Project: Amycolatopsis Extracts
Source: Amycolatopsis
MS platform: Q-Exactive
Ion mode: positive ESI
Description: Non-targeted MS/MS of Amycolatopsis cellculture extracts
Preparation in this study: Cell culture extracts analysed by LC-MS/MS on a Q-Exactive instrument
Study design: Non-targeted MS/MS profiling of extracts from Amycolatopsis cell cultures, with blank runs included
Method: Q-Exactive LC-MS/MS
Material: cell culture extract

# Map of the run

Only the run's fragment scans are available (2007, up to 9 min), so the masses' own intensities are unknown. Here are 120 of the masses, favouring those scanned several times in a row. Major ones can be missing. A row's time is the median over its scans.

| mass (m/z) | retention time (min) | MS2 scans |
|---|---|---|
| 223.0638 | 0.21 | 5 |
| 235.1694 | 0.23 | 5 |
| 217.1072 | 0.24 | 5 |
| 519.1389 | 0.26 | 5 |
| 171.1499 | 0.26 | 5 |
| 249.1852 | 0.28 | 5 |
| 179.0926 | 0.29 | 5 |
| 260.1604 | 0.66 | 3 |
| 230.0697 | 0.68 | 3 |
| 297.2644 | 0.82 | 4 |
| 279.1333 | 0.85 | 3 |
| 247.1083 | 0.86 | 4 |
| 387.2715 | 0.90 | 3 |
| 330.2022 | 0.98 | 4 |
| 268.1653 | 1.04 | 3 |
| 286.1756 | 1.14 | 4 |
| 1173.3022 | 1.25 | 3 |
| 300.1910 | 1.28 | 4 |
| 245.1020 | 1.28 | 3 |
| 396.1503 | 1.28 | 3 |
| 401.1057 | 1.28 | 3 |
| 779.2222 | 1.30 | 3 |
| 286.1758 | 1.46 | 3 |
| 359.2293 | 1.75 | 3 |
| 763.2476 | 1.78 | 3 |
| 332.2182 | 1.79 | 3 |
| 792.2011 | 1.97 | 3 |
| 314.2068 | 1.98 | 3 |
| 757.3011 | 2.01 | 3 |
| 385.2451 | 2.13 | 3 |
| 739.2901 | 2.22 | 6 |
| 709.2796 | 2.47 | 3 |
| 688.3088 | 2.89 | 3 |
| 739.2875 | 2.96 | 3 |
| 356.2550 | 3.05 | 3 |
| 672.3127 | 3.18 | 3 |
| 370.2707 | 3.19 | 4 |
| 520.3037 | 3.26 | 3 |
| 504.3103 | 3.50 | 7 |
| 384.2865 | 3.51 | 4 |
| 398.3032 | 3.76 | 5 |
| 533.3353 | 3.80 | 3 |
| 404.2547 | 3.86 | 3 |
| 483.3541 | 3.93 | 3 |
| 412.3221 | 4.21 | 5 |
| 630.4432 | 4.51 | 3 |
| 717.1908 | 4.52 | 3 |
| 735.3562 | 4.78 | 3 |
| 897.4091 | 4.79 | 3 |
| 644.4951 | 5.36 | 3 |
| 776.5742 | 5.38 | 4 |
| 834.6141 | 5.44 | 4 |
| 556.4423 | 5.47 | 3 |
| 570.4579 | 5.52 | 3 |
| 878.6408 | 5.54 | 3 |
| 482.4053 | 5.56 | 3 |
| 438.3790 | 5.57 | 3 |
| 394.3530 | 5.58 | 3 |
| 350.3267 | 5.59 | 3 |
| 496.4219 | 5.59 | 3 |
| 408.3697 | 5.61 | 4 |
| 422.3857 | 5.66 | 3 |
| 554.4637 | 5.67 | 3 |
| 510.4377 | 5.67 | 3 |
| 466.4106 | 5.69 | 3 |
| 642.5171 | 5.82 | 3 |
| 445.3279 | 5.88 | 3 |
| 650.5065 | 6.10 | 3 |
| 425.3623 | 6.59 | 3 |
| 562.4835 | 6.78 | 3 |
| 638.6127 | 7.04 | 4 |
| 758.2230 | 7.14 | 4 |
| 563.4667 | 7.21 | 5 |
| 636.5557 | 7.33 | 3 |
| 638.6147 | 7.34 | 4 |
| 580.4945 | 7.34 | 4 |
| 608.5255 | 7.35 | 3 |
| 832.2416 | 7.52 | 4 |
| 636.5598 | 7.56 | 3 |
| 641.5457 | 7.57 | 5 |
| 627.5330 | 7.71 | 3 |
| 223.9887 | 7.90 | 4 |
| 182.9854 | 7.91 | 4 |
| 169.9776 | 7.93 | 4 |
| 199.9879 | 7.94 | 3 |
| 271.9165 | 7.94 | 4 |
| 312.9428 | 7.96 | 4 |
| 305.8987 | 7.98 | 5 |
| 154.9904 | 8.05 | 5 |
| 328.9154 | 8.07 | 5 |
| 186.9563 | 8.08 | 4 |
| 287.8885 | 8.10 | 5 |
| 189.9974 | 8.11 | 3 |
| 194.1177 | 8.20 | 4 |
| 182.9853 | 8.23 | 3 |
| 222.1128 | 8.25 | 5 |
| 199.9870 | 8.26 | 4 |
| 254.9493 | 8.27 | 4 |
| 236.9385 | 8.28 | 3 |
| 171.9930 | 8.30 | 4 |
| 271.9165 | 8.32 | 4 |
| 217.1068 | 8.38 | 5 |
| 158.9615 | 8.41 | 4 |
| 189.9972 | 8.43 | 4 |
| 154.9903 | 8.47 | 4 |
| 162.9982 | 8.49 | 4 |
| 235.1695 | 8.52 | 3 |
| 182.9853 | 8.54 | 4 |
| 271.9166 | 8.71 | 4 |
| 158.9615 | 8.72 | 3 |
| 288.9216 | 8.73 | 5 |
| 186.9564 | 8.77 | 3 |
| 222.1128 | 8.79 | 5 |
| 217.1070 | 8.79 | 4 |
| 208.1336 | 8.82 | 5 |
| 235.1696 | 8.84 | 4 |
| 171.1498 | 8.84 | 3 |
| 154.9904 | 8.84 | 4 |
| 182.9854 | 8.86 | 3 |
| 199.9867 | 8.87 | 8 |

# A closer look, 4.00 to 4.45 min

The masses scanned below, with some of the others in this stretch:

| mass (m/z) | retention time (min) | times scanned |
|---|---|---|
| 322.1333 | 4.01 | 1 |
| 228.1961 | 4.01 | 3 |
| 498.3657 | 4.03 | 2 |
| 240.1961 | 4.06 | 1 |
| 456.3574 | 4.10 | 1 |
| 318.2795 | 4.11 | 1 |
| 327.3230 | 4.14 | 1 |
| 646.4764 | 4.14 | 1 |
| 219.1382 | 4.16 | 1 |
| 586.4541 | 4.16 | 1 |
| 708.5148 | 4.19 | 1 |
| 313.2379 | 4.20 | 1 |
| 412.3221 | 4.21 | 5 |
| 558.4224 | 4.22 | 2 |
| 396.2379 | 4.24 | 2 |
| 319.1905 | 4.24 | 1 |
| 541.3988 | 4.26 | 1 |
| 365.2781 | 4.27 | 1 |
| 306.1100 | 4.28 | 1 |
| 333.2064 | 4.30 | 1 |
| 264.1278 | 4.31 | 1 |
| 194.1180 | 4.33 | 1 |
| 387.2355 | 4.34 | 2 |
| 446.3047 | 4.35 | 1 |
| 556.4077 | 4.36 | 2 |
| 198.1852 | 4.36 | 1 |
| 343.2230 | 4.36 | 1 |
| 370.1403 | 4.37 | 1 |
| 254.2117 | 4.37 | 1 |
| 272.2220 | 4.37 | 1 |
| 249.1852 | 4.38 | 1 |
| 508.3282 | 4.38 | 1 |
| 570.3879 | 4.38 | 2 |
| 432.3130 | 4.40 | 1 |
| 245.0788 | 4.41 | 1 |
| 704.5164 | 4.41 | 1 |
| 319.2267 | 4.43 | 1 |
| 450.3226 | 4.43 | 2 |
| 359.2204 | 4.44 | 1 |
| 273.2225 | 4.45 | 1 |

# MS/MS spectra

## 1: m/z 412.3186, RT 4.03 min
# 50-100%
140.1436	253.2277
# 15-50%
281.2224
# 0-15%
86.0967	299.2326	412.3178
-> The ion is C22H42N3O4+.
Annotated peaks:
m/z 86.0967 C5H12N+
m/z 140.1436 C9H18N+
m/z 253.2277 C15H29N2O+
m/z 281.2224 C16H29N2O2+
m/z 299.2326 C16H31N2O3+
m/z 412.3178 C22H42N3O4+ precursor

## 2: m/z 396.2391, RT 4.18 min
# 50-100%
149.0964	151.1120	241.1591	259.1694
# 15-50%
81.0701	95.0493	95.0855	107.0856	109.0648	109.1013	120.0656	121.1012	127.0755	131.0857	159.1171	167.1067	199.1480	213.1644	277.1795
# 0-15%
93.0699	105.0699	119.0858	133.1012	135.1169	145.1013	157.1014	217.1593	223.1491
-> The ion is C21H34NO6+.
Annotated peaks:
m/z 81.0701 C6H9+
m/z 93.0699 C7H9+
m/z 95.0493 C6H7O+
m/z 95.0855 C7H11+
m/z 105.0699 C8H9+
m/z 107.0856 C8H11+
m/z 109.0648 C7H9O+
m/z 109.1013 C8H13+
m/z 119.0858 C9H11+
m/z 120.0656 C4H10NO3+
m/z 121.1012 C9H13+
m/z 127.0755 C7H11O2+
m/z 131.0857 C10H11+
m/z 133.1012 C10H13+
m/z 135.1169 C10H15+
m/z 145.1013 C11H13+
m/z 149.0964 C10H13O+
m/z 151.1120 C10H15O+
m/z 157.1014 C12H13+
m/z 159.1171 C12H15+
m/z 167.1067 C10H15O2+
m/z 199.1480 C15H19+
m/z 213.1644 C16H21+
m/z 217.1593 C15H21O+
m/z 259.1694 C17H23O2+
m/z 277.1795 C17H25O3+

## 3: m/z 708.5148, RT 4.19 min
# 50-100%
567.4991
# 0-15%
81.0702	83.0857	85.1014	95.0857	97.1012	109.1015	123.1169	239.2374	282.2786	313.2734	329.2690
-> The ion is C37H75NO9P+. Class: Glycerophospholipids.
Annotated peaks:
m/z 81.0702 C6H9+
m/z 83.0857 C6H11+
m/z 85.1014 C6H13+
m/z 95.0857 C7H11+
m/z 97.1012 C7H13+
m/z 109.1015 C8H13+
m/z 313.2734 C19H37O3+
m/z 329.2690 C19H37O4+
m/z 567.4991 C35H67O5+

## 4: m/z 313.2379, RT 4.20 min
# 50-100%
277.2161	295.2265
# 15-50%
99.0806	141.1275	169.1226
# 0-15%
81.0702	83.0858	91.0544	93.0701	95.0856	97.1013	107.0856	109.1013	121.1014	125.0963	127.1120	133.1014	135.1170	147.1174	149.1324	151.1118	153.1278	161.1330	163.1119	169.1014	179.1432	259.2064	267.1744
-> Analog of FA 18:2;O; mass difference +15.9949, +O. That gives C18H32O4 ([M+H]+). The link is tentative.
Annotated peaks:
m/z 81.0702 C6H9+
m/z 83.0858 C6H11+
m/z 93.0701 C7H9+
m/z 95.0856 C7H11+
m/z 97.1013 C7H13+
m/z 99.0806 C6H11O+
m/z 107.0856 C8H11+
m/z 109.1013 C8H13+
m/z 121.1014 C9H13+
m/z 125.0963 C8H13O+
m/z 127.1120 C8H15O+
m/z 133.1014 C10H13+
m/z 135.1170 C10H15+
m/z 147.1174 C11H15+
m/z 149.1324 C11H17+
m/z 151.1118 C10H15O+
m/z 153.1278 C10H17O+
m/z 161.1330 C12H17+
m/z 163.1119 C11H15O+
m/z 169.1226 C10H17O2+
m/z 179.1432 C12H19O+
m/z 259.2064 C18H27O+
m/z 277.2161 C18H29O2+
m/z 295.2265 C18H31O3+

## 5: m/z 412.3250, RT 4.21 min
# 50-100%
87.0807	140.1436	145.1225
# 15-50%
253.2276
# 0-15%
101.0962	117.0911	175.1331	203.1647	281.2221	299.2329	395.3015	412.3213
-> Ion formula probably C20H46NO7+. A better scan would help confirm this.
Annotated peaks:
m/z 87.0807 C5H11O+
m/z 117.0911 C6H13O2+
m/z 145.1225 C8H17O2+
m/z 175.1331 C9H19O3+
m/z 203.1647 C11H23O3+
m/z 395.3015 C20H43O7+

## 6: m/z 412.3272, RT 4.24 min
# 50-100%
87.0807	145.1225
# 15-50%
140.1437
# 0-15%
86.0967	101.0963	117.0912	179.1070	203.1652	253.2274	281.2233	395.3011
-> The ion is C20H46NO7+. Class: Organooxygen compounds. A better scan would help confirm this.
Annotated peaks:
m/z 87.0807 C5H11O+
m/z 117.0912 C6H13O2+
m/z 145.1225 C8H17O2+
m/z 179.1070 C11H15O2+
m/z 203.1652 C11H23O3+
m/z 395.3011 C20H43O7+

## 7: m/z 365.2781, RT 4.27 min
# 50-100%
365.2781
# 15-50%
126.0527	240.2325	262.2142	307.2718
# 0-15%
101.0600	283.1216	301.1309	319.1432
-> [M+Na]+ of C19H38N2O3: Lauramidopropyl betaine, CCCCCCCCCCCC(=O)NCCC[N+](C)(C)CC(=O)[O-], or an isomer much like it.
Annotated peaks:
m/z 101.0600 C5H9O2+
m/z 126.0527 C4H9NNaO2+
m/z 240.2325 C15H30NO+
m/z 262.2142 C15H29NNaO+
m/z 307.2718 C17H36N2NaO+
m/z 365.2781 C19H38N2NaO3+ precursor

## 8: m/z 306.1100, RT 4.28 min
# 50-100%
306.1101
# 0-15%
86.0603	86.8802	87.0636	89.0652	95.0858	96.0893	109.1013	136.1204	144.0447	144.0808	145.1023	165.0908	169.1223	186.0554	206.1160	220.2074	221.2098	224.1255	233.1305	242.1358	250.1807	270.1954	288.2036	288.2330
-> Mass differences fit C2H8NO4P to 165.0908. By mass alone: 144.0808 C10H10N+, 109.1013 C8H13+, 95.0858 C7H11+, 86.0603 C4H8NO+.

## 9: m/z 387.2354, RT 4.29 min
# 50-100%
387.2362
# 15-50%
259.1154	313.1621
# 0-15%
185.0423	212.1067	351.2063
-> Formula candidates: C18H36NaO7+ 0.30.

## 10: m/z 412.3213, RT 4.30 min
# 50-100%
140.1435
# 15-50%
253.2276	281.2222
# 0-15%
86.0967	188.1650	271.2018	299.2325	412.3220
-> By mass alone: 140.1435 C9H18N+, 86.0967 C5H12N+.

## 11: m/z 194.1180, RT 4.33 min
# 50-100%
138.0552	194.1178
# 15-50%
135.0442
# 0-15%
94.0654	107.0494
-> Likely formula C11H15NO2 ([M+H]+, ion C11H16NO2+). Class: Benzene and substituted derivatives.
Candidates for C11H15NO2 [M+H]+, with the chance of each:
Butyl 4-aminobenzoate, CCCCOC(=O)c1ccc(N)cc1 19%
Isobutamben, CC(C)COC(=O)c1ccc(N)cc1 12%
something else 69%
Annotated peaks:
m/z 94.0654 C6H8N+
m/z 135.0442 C8H7O2+
m/z 138.0552 C7H8NO2+
m/z 194.1178 C11H16NO2+ precursor

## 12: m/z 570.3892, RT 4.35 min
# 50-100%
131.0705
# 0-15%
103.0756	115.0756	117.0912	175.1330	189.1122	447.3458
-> Formula candidates: C31H57NO6P+ 0.17.

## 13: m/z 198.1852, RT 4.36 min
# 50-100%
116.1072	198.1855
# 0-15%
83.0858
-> Likely formula C12H23NO ([M+H]+, ion C12H24NO+).
Candidates for C12H23NO [M+H]+, with the chance of each:
N-cyclohexylhexanamide, CCCCCC(=O)NC1CCCCC1 45%
something else 55%
Annotated peaks:
m/z 83.0858 C6H11+
m/z 116.1072 C6H14NO+
m/z 198.1855 C12H24NO+ precursor

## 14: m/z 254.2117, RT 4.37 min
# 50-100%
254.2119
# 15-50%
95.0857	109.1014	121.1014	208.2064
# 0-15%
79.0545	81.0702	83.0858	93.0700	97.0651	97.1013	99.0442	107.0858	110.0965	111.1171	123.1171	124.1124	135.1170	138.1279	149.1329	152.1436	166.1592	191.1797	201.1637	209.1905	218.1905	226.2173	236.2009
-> The ion is C15H28NO2+.
Annotated peaks:
m/z 79.0545 C6H7+
m/z 81.0702 C6H9+
m/z 83.0858 C6H11+
m/z 93.0700 C7H9+
m/z 95.0857 C7H11+
m/z 97.0651 C6H9O+
m/z 97.1013 C7H13+
m/z 99.0442 C5H7O2+
m/z 107.0858 C8H11+
m/z 109.1014 C8H13+
m/z 110.0965 C7H12N+
m/z 111.1171 C8H15+
m/z 121.1014 C9H13+
m/z 123.1171 C9H15+
m/z 124.1124 C8H14N+
m/z 135.1170 C10H15+
m/z 138.1279 C9H16N+
m/z 149.1329 C11H17+
m/z 152.1436 C10H18N+
m/z 166.1592 C11H20N+
m/z 191.1797 C14H23+
m/z 201.1637 C15H21+
m/z 208.2064 C14H26N+
m/z 209.1905 C14H25O+
m/z 218.1905 C15H24N+
m/z 226.2173 C14H28NO+
m/z 236.2009 C15H26NO+
m/z 254.2119 C15H28NO2+ precursor

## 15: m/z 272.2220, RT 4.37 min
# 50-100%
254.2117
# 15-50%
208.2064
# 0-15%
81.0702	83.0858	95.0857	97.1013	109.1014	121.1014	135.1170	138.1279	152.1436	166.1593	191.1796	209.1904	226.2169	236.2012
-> Likely formula C15H29NO3 ([M+H]+, ion C15H30NO3+).
Candidates for C15H29NO3 [M+H]+, with the chance of each:
15-amino-15-oxopentadecanoic acid, NC(=O)CCCCCCCCCCCCCC(=O)O (in silico) 16%
something else 84%
Annotated peaks:
m/z 81.0702 C6H9+
m/z 83.0858 C6H11+
m/z 95.0857 C7H11+
m/z 109.1014 C8H13+
m/z 121.1014 C9H13+
m/z 135.1170 C10H15+
m/z 138.1279 C9H16N+
m/z 152.1436 C10H18N+
m/z 191.1796 C14H23+
m/z 208.2064 C14H26N+
m/z 209.1904 C14H25O+
m/z 226.2169 C14H28NO+
m/z 236.2012 C15H26NO+
m/z 254.2117 C15H28NO2+

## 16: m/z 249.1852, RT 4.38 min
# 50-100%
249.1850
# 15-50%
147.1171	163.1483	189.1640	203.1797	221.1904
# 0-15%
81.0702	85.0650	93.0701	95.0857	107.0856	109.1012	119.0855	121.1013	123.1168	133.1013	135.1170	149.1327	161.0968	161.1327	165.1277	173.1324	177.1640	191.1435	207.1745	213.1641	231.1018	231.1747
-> The ion is C16H25O2+.
Annotated peaks:
m/z 81.0702 C6H9+
m/z 85.0650 C5H9O+
m/z 93.0701 C7H9+
m/z 95.0857 C7H11+
m/z 107.0856 C8H11+
m/z 109.1012 C8H13+
m/z 119.0855 C9H11+
m/z 121.1013 C9H13+
m/z 123.1168 C9H15+
m/z 133.1013 C10H13+
m/z 135.1170 C10H15+
m/z 147.1171 C11H15+
m/z 149.1327 C11H17+
m/z 161.0968 C11H13O+
m/z 161.1327 C12H17+
m/z 163.1483 C12H19+
m/z 165.1277 C11H17O+
m/z 173.1324 C13H17+
m/z 177.1640 C13H21+
m/z 189.1640 C14H21+
m/z 191.1435 C13H19O+
m/z 203.1797 C15H23+
m/z 207.1745 C14H23O+
m/z 213.1641 C16H21+
m/z 221.1904 C15H25O+
m/z 231.1747 C16H23O+
m/z 249.1850 C16H25O2+ precursor

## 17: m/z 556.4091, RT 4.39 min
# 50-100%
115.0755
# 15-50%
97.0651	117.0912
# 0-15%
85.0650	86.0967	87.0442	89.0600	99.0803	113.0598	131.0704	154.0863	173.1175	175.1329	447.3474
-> Likely formula C27H54O10 ([M+NH4]+, ion C27H58NO10+).
Annotated peaks:
m/z 85.0650 C5H9O+
m/z 97.0651 C6H9O+
m/z 113.0598 C6H9O2+
m/z 115.0755 C6H11O2+
m/z 117.0912 C6H13O2+
m/z 173.1175 C9H17O3+
m/z 175.1329 C9H19O3+

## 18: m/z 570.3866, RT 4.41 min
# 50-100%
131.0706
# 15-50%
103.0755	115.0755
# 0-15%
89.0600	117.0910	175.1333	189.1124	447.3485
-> By mass alone: 131.0706 C6H11O3+. Formula candidates: C27H56NO11+ 0.20.

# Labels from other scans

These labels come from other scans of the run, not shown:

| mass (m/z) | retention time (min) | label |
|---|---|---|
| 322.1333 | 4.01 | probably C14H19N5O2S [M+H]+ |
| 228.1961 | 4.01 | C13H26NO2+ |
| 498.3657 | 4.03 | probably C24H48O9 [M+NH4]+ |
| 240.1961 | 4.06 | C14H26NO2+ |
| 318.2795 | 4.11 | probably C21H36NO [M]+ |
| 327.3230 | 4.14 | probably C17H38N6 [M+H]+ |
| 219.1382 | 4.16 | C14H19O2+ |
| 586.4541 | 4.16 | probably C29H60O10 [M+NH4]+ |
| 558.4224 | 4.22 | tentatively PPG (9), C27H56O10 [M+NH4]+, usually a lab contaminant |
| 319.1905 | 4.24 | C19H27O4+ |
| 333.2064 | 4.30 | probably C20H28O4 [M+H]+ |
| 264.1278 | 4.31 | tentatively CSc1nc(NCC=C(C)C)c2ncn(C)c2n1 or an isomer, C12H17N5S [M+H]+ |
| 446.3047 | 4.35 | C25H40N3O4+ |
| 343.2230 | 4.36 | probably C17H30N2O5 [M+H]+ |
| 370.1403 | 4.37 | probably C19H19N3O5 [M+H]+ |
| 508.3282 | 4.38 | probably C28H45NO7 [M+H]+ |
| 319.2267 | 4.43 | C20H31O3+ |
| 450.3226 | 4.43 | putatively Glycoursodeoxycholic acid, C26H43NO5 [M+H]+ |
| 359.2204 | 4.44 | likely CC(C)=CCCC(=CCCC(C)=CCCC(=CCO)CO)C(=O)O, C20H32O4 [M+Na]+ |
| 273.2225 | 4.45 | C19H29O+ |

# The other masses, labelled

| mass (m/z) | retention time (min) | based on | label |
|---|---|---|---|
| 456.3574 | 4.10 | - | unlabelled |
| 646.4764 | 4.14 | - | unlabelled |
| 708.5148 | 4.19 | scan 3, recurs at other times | C37H75NO9P+ (perhaps background, or a peak's tail) |
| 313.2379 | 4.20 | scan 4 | probably C18H32O4 [M+H]+ |
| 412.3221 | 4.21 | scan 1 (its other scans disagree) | C22H42N3O4+ |
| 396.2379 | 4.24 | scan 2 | C21H34NO6+ |
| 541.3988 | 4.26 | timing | probably [M+H]+ of the molecule that gives 558.4224 (tentatively PPG (9)), usually a lab contaminant |
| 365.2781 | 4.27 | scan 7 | Lauramidopropyl betaine or an isomer, C19H38N2O3 [M+Na]+, usually a lab contaminant |
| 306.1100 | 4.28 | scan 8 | unlabelled |
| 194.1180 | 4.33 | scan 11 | probably C11H15NO2 [M+H]+ |
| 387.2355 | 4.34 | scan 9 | unlabelled |
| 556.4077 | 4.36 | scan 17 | probably C27H54O10 [M+NH4]+ |
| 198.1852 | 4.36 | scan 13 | probably C12H23NO [M+H]+ |
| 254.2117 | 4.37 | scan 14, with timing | probably [M+H-H2O]+ of the molecule that gives 272.2220 (C15H29NO3) |
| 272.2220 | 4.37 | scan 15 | probably C15H29NO3 [M+H]+ |
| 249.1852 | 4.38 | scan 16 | C16H25O2+ |
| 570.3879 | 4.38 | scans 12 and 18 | unlabelled |
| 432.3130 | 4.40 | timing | probably [M+H-H2O]+ of the molecule that gives 450.3226 (putatively Glycoursodeoxycholic acid) |
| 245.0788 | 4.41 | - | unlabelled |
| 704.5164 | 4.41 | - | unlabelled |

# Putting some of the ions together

- At 4.22 min, 2 masses probably come from one molecule, tentatively PPG (9) (C27H56O10), usually a lab contaminant: 558.4224 [M+NH4]+ and 541.3988 [M+H]+.
- At 4.37 min, 2 masses probably come from one molecule, C15H29NO3: 272.2220 [M+H]+ and 254.2117 [M+H-H2O]+.
- At 4.43 min, 2 masses probably come from one molecule, putatively Glycoursodeoxycholic acid (C26H43NO5): 450.3226 [M+H]+ and 432.3130 [M+H-H2O]+.